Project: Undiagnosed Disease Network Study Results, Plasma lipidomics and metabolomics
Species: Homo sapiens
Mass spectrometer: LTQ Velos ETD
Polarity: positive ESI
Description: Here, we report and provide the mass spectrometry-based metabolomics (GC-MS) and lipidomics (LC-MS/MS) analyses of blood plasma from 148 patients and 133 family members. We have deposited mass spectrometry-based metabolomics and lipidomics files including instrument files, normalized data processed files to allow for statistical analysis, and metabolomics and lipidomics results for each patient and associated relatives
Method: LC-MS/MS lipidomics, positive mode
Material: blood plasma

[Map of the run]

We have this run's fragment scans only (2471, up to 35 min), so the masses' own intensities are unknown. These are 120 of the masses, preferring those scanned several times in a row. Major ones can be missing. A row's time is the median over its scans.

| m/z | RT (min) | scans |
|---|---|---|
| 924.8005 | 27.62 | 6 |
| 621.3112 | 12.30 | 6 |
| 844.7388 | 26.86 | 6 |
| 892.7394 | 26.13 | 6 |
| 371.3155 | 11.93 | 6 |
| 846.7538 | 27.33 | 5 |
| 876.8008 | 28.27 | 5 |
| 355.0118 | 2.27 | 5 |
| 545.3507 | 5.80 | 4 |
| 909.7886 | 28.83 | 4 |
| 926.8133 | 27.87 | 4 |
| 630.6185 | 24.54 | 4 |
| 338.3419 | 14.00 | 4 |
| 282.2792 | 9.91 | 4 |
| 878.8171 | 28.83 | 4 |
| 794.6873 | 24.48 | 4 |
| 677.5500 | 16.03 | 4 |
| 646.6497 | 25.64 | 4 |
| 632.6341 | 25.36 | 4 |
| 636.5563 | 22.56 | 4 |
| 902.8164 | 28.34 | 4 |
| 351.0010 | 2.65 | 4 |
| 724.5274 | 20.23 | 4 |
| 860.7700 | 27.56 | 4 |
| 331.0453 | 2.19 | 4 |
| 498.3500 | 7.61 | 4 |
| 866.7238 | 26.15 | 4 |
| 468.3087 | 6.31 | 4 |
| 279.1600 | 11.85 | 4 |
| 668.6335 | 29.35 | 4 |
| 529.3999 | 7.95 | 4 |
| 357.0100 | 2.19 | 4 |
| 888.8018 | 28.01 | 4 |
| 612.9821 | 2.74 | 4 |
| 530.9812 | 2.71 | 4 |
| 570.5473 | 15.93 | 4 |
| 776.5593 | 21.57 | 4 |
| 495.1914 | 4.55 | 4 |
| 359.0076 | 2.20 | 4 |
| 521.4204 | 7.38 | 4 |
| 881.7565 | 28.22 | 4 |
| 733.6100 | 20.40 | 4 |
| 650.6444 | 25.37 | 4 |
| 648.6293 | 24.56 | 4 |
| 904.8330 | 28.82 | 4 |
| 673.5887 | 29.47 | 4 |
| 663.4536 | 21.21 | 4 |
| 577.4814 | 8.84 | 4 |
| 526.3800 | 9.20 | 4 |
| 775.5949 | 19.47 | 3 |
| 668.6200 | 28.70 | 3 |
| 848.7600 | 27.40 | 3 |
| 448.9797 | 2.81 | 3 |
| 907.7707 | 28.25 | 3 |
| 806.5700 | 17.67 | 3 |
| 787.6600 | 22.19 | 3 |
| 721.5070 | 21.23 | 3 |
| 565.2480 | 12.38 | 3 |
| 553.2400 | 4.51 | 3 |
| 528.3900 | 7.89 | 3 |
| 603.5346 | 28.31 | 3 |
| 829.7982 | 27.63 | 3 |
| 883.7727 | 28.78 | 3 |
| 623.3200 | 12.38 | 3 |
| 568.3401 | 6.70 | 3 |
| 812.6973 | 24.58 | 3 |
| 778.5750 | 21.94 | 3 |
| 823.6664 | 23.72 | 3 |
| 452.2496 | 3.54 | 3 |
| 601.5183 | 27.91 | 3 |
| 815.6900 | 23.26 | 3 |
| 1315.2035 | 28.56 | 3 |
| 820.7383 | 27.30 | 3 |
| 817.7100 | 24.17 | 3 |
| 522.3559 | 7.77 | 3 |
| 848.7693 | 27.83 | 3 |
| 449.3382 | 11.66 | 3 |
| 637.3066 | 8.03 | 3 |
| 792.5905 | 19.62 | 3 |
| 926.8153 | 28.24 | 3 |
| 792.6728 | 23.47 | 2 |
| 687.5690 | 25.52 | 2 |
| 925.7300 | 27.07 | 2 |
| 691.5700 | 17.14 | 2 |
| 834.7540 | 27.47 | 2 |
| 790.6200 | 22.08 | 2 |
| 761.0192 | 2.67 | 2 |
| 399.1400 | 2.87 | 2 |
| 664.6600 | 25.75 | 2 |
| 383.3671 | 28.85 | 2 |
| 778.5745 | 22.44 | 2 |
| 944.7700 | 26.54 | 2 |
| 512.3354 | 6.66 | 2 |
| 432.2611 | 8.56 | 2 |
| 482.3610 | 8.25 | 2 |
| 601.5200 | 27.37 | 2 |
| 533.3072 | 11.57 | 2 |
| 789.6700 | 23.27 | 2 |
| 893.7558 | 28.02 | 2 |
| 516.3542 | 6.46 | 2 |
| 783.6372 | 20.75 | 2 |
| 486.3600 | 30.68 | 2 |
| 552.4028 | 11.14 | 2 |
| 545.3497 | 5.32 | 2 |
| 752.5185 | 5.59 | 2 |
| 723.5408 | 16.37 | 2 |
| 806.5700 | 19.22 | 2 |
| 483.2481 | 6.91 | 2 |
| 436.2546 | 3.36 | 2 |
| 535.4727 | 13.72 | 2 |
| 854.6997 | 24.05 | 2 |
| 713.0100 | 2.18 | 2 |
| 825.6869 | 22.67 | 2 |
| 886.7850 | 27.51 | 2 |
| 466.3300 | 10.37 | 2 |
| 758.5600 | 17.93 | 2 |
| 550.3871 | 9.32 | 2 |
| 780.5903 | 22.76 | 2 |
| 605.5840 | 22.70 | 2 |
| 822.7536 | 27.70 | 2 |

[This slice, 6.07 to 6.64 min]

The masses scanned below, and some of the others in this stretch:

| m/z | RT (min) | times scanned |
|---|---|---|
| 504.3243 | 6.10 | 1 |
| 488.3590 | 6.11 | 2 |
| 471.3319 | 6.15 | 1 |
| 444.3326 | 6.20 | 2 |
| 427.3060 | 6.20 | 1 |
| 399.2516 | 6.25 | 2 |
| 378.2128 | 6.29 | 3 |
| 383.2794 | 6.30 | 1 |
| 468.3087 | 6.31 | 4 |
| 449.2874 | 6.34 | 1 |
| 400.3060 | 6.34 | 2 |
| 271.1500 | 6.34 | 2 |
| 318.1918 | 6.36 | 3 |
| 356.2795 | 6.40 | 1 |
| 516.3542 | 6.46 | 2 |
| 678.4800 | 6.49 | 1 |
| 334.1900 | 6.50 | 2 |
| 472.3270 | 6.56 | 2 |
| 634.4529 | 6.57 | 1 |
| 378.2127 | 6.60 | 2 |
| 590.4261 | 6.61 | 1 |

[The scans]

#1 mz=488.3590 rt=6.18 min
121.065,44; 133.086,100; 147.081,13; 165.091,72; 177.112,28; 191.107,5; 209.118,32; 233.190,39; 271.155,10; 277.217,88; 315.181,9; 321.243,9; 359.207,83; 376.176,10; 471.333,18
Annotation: Likely CC(C)(C)CC(C)(C)c1ccc(OCCOCCOCCOCCOCCOCCO)cc1 (C26H46O7, [M+NH4]+). Likely class: Benzene and substituted derivatives.
Peak assignments: 471.333: C26H47O7+ (NH3 lost); 359.207: C18H31O7+ (*c1ccc(OCCOCCOCCOCCOCCOCCO)cc1); 315.181: C16H27O6+; 271.155: C14H23O5+; 233.190: C16H25O+ (*CCOc1ccc(C(C)(C)CC(C)(C)C)cc1); 209.118: C12H17O3+; 191.107: C12H15O2+; 165.091: C10H13O2+; 147.081: C10H11O+; 121.065: C8H9O+
Structure candidates for C26H46O7 [M+NH4]+, most likely first: CC(C)(C)CC(C)(C)c1ccc(OCCOCCOCCOCCOCCOCCO)cc1 73%; not listed 27%

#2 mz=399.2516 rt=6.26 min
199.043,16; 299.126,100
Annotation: Likely Tri(butoxyethyl)phosphate, CCCCOCCOP(=O)(OCCOCCCC)OCCOCCCC (C18H39O7P, [M+H]+). Likely class: Organic phosphoric acids and derivatives. This scan alone may not settle the call.
Peak assignments: 299.126: C11H24O7P+
Structure candidates for C18H39O7P [M+H]+, most likely first: Tri(butoxyethyl)phosphate, CCCCOCCOP(=O)(OCCOCCCC)OCCOCCCC 85%; not listed 15%

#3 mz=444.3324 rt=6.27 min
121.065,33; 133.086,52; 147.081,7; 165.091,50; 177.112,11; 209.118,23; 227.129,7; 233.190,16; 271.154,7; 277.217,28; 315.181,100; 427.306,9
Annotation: Likely CC(C)(C)CC(C)(C)c1ccc(OCCOCCOCCOCCOCCO)cc1 (C24H42O6, [M+NH4]+). Likely class: Benzene and substituted derivatives.
Peak assignments: 427.306: C24H43O6+ (NH3 lost); 315.181: C16H27O6+ (*c1ccc(OCCOCCOCCOCCOCCO)cc1); 271.154: C14H23O5+; 233.190: C16H25O+ (*CCOc1ccc(C(C)(C)CC(C)(C)C)cc1); 227.129: C12H19O4+; 209.118: C12H17O3+; 165.091: C10H13O2+; 147.081: C10H11O+; 121.065: C8H9O+
Structure candidates for C24H42O6 [M+NH4]+, most likely first: CC(C)(C)CC(C)(C)c1ccc(OCCOCCOCCOCCOCCO)cc1 71%; CCCCCC(C)(C)c1ccc(OCCOCCOCCOCCOCCO)cc1 4%; not listed 25%

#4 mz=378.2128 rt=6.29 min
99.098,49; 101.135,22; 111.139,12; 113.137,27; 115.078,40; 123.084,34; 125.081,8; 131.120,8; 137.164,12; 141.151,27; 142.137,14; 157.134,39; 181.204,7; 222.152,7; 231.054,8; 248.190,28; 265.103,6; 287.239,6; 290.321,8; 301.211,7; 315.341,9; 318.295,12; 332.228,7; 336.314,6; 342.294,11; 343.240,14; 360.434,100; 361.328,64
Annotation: Fragments with one fitting formula: 157.134 C8H17N2O+.

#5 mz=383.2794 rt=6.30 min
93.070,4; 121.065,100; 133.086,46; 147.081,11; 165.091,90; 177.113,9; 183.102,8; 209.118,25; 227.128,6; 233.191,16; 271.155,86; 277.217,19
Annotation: Likely Triton X-45(n=4), CC(C)(C)CC(C)(C)c1ccc(OCCOCCOCCOCCO)cc1 (C22H38O5, [M+H]+). Likely class: Benzene and substituted derivatives.
Peak assignments: 277.217: C18H29O2+ (*CCOCCOc1ccc(C(C)(C)CC(C)(C)C)cc1); 271.155: C14H23O5+ (*c1ccc(OCCOCCOCCOCCO)cc1); 233.191: C16H25O+ (*CCOc1ccc(C(C)(C)CC(C)(C)C)cc1); 227.128: C12H19O4+; 209.118: C12H17O3+; 183.102: C10H15O3+; 165.091: C10H13O2+; 147.081: C10H11O+; 121.065: C8H9O+; 93.070: C7H9+
Structure candidates for C22H38O5 [M+H]+, most likely first: Triton X-45(n=4), CC(C)(C)CC(C)(C)c1ccc(OCCOCCOCCOCCO)cc1 75%; not listed 25%

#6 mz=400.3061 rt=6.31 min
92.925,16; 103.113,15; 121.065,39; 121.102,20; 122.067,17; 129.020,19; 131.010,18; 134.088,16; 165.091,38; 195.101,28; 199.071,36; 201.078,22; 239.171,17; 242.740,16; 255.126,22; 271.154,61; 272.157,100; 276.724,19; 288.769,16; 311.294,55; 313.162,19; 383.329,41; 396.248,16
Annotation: Tentative composition C22H42NO5+.

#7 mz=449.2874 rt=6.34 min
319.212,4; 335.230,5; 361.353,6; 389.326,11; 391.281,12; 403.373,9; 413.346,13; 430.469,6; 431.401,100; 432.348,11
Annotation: Ion formula C24H42NaO6+; adduct and structure open. This ion alone may not settle the call.

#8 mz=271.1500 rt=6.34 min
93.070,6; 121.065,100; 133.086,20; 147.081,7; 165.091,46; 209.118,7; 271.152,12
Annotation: Fragments with one fitting formula: 133.086 C6H13O3+, 93.070 C7H9+.

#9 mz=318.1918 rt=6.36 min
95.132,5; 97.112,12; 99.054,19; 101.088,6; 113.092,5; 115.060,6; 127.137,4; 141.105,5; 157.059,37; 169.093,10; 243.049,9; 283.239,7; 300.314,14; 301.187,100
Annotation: Ion formula C15H28NO6+; adduct and structure open. This scan alone may not settle the call.

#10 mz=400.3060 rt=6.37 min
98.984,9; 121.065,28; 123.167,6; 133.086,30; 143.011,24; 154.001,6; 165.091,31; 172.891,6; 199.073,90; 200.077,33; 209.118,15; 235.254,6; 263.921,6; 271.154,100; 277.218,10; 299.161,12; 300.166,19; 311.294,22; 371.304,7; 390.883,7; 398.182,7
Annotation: Likely Triton X-45(n=4), CC(C)(C)CC(C)(C)c1ccc(OCCOCCOCCOCCO)cc1 (C22H38O5, [M+NH4]+). Likely class: Benzene and substituted derivatives.
Peak assignments: 311.294: C20H39O2+ (C2H3NO3 lost); 271.154: C14H23O5+ (*c1ccc(OCCOCCOCCOCCO)cc1); 209.118: C12H17O3+; 165.091: C10H13O2+; 121.065: C8H9O+
Structure candidates for C22H38O5 [M+NH4]+, most likely first: Triton X-45(n=4), CC(C)(C)CC(C)(C)c1ccc(OCCOCCOCCOCCO)cc1 70%; not listed 30%

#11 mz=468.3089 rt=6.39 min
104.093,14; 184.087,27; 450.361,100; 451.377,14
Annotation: Ion formula C22H47NO7P+; adduct and structure open. This scan alone may not settle the call. Some main peaks are unassigned, so the spectrum may be mixed.

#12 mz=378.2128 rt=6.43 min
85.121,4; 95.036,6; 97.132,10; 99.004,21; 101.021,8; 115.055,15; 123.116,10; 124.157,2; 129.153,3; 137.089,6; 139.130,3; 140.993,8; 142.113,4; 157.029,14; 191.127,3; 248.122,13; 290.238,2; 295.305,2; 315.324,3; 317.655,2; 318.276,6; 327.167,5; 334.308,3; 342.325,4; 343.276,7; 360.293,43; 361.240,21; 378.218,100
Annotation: Fragments with one fitting formula: 123.116 C9H15+, 115.055 C9H7+.

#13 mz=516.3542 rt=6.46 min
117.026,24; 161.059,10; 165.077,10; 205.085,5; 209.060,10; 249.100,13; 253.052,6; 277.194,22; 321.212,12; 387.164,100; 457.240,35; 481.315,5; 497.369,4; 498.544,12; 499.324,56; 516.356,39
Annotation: Ion formula C27H50NO8+; adduct and structure open. This scan alone may not settle the call.

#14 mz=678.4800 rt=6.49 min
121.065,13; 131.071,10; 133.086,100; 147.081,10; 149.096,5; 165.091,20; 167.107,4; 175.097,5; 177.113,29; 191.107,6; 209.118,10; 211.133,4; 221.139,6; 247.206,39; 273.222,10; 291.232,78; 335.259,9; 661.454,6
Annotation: Tentatively CCCCCCCCCc1ccc(OCCOCCOCCOCCOCCOCCOCCOCCOCCOCCO)cc1 or a related isomer (C35H64O11, [M+NH4]+). Likely class: Phenol ethers.
Peak assignments: 661.454: C35H65O11+ (NH3 lost); 335.259: C21H35O3+; 291.232: C19H31O2+; 273.222: C19H29O+; 247.206: C17H27O+; 221.139: C10H21O5+; 211.133: C12H19O3+; 209.118: C12H17O3+; 191.107: C12H15O2+; 177.113: C8H17O4+; 175.097: C8H15O4+; 167.107: C10H15O2+; 165.091: C10H13O2+; 149.096: C10H13O+; 147.081: C10H11O+; 133.086: C6H13O3+; 131.071: C6H11O3+; 121.065: C8H9O+
Structure candidates for C35H64O11 [M+NH4]+, most likely first: CCCCCCCCCc1ccc(OCCOCCOCCOCCOCCOCCOCCOCCOCCOCCO)cc1 34%; CC(C)CC(C)CC(C)c1ccc(OCCOCCOCCOCCOCCOCCOCCOCCOCCOCCO)cc1 6%; CCC(C)CCC(CC)c1ccc(OCCOCCOCCOCCOCCOCCOCCOCCOCCOCCO)cc1 6%; CCCCCCC(C)(C)c1ccc(OCCOCCOCCOCCOCCOCCOCCOCCOCCOCCO)cc1 4%; CC(C)CCCCCCc1ccc(OCCOCCOCCOCCOCCOCCOCCOCCOCCOCCO)cc1 3%; not listed 47%

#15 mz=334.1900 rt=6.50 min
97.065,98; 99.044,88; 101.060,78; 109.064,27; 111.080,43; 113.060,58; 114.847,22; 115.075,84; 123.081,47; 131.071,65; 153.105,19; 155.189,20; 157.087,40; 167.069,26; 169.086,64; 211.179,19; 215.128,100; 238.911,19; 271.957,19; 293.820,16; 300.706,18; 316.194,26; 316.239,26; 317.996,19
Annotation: Fragments with one fitting formula: 157.087 C8H13O3+, 131.071 C6H11O3+, 123.081 C8H11O+, 113.060 C6H9O2+, 101.060 C5H9O2+, 97.065 C6H9O+.

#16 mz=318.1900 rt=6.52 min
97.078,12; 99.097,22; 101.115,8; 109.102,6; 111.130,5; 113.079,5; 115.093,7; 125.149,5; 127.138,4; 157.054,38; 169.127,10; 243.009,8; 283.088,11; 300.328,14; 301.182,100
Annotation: Tentative composition C15H28NO6+. This scan alone may not settle the call.

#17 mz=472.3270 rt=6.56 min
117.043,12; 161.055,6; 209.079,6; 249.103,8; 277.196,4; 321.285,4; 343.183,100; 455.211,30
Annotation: Ion formula C25H46NO7+; adduct and structure open. This scan alone may not settle the call. Some main peaks are unassigned, so the spectrum may be mixed.

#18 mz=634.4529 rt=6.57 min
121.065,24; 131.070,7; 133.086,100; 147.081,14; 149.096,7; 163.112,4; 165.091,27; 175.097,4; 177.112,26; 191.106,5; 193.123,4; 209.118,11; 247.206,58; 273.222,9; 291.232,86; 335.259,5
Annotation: [M+NH4]+ of C33H60O10; best candidate, uncertain: Nonoxynol-9, CCCCCCCCCc1ccc(OCCOCCOCCOCCOCCOCCOCCOCCOCCO)cc1. Likely class: Phenol ethers.
Peak assignments: 335.259: C21H35O3+; 291.232: C19H31O2+; 273.222: C19H29O+; 247.206: C17H27O+; 209.118: C12H17O3+; 193.123: C12H17O2+; 191.106: C12H15O2+; 177.112: C8H17O4+; 175.097: C8H15O4+; 165.091: C10H13O2+; 163.112: C11H15O+; 149.096: C10H13O+; 147.081: C10H11O+; 133.086: C6H13O3+; 131.070: C6H11O3+; 121.065: C8H9O+
Structure candidates for C33H60O10 [M+NH4]+, most likely first: Nonoxynol-9, CCCCCCCCCc1ccc(OCCOCCOCCOCCOCCOCCOCCOCCOCCO)cc1 52%; CCC(C)CCC(CC)c1ccc(OCCOCCOCCOCCOCCOCCOCCOCCOCCO)cc1 7%; CCC(C)CC(C)(CC)c1ccc(OCCOCCOCCOCCOCCOCCOCCOCCOCCO)cc1 6%; CCCCCCC(C)(C)c1ccc(OCCOCCOCCOCCOCCOCCOCCOCCOCCO)cc1 5%; not listed 30%

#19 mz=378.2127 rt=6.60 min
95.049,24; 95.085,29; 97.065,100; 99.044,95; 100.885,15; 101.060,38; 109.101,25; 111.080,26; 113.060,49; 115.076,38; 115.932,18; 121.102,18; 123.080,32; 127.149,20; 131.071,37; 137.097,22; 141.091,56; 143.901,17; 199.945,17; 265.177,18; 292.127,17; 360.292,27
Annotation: Tentative formulas, best first: C17H32NO8+ 0.66. If right, neutral C17H28O8, [M+NH4]+. If C17H32NO8+: peaks explained: 141.091 C8H13O2+, 131.071 C6H11O3+, 123.080 C8H11O+, 121.102 C9H13+, 115.076 C6H11O2+, 113.060 C6H9O2+, 111.080 C7H11O+, 109.101 C8H13+, 101.060 C5H9O2+, 99.044 C5H7O2+, 97.065 C6H9O+, 95.085 C7H11+, 95.049 C6H7O+.

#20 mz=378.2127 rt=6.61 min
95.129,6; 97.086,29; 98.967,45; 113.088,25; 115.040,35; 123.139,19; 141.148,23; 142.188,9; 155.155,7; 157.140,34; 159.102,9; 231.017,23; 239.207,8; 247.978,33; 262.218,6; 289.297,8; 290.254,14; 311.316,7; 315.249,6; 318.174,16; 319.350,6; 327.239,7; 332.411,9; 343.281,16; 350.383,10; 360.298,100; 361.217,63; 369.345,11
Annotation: Fragments with one fitting formula: 159.102 C8H15O3+, 155.155 C9H19N2+.

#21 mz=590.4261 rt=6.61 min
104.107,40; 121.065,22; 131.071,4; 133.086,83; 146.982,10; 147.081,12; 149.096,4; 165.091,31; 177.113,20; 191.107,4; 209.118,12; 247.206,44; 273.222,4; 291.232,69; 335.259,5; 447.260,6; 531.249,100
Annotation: Ion formula C31H60NO9+; adduct and structure open. Likely class: Phenol ethers.
Peak assignments: 447.260: C22H39O9+; 291.232: C19H31O2+; 273.222: C19H29O+; 247.206: C17H27O+; 209.118: C12H17O3+; 191.107: C12H15O2+; 165.091: C10H13O2+; 149.096: C10H13O+; 147.081: C10H11O+; 131.071: C6H11O3+; 121.065: C8H9O+

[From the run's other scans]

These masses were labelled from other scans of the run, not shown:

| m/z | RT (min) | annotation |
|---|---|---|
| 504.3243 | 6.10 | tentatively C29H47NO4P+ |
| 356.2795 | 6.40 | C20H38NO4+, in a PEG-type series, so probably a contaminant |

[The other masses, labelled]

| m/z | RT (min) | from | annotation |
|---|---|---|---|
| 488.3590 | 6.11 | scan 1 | likely CC(C)(C)CC(C)(C)c1ccc(OCCOCCOCCOCCOCCOCCO)cc1, C26H46O7 [M+NH4]+, usually a lab contaminant |
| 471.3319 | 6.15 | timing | probably [M+H]+ of the molecule that gives 488.3590 (C26H46O7), usually a lab contaminant |
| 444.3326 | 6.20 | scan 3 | likely CC(C)(C)CC(C)(C)c1ccc(OCCOCCOCCOCCOCCO)cc1, C24H42O6 [M+NH4]+, usually a lab contaminant |
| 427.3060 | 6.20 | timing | probably [M+H]+ of the molecule that gives 444.3326 (likely CC(C)(C)CC(C)(C)c1ccc(OCCOCCOCCOCCOCCO)cc1), usually a lab contaminant |
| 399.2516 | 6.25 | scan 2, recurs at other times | likely Tri(butoxyethyl)phosphate, C18H39O7P [M+H]+, usually a lab contaminant (perhaps background, or a peak's tail) |
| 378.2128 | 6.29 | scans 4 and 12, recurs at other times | not assigned (perhaps background, or a peak's tail) |
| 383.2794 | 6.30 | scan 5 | likely Triton X-45(n=4), C22H38O5 [M+H]+, usually a lab contaminant |
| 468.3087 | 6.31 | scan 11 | probably C22H47NO7P+ (the spectrum may be mixed) |
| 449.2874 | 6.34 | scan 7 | probably C24H42NaO6+ |
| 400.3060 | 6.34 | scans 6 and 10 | likely Triton X-45(n=4), C22H38O5 [M+NH4]+, usually a lab contaminant |
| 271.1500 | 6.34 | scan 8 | not assigned |
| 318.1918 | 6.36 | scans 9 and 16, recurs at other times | probably C15H28NO6+ (perhaps background, or a peak's tail) |
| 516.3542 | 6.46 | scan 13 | probably C27H50NO8+ |
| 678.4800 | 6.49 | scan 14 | tentatively CCCCCCCCCc1ccc(OCCOCCOCCOCCOCCOCCOCCOCCOCCOCCO)cc1 or an isomer, C35H64O11 [M+NH4]+, usually a lab contaminant |
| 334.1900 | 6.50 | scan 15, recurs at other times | not assigned (perhaps background, or a peak's tail) |
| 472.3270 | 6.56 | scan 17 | probably C25H46NO7+ (the spectrum may be mixed) |
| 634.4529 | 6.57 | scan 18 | tentatively Nonoxynol-9, C33H60O10 [M+NH4]+, usually a lab contaminant |
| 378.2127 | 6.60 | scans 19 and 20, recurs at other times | not assigned (perhaps background, or a peak's tail) |
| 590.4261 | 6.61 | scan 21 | C31H60NO9+ |

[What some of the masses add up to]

- At 6.11 min, 2 masses probably come from one molecule, likely CC(C)(C)CC(C)(C)c1ccc(OCCOCCOCCOCCOCCOCCO)cc1 (C26H46O7), usually a lab contaminant: 488.3590 [M+NH4]+ and 471.3319 [M+H]+.
- At 6.20 min, 2 masses probably come from one molecule, likely CC(C)(C)CC(C)(C)c1ccc(OCCOCCOCCOCCOCCO)cc1 (C24H42O6), usually a lab contaminant: 444.3326 [M+NH4]+ and 427.3060 [M+H]+.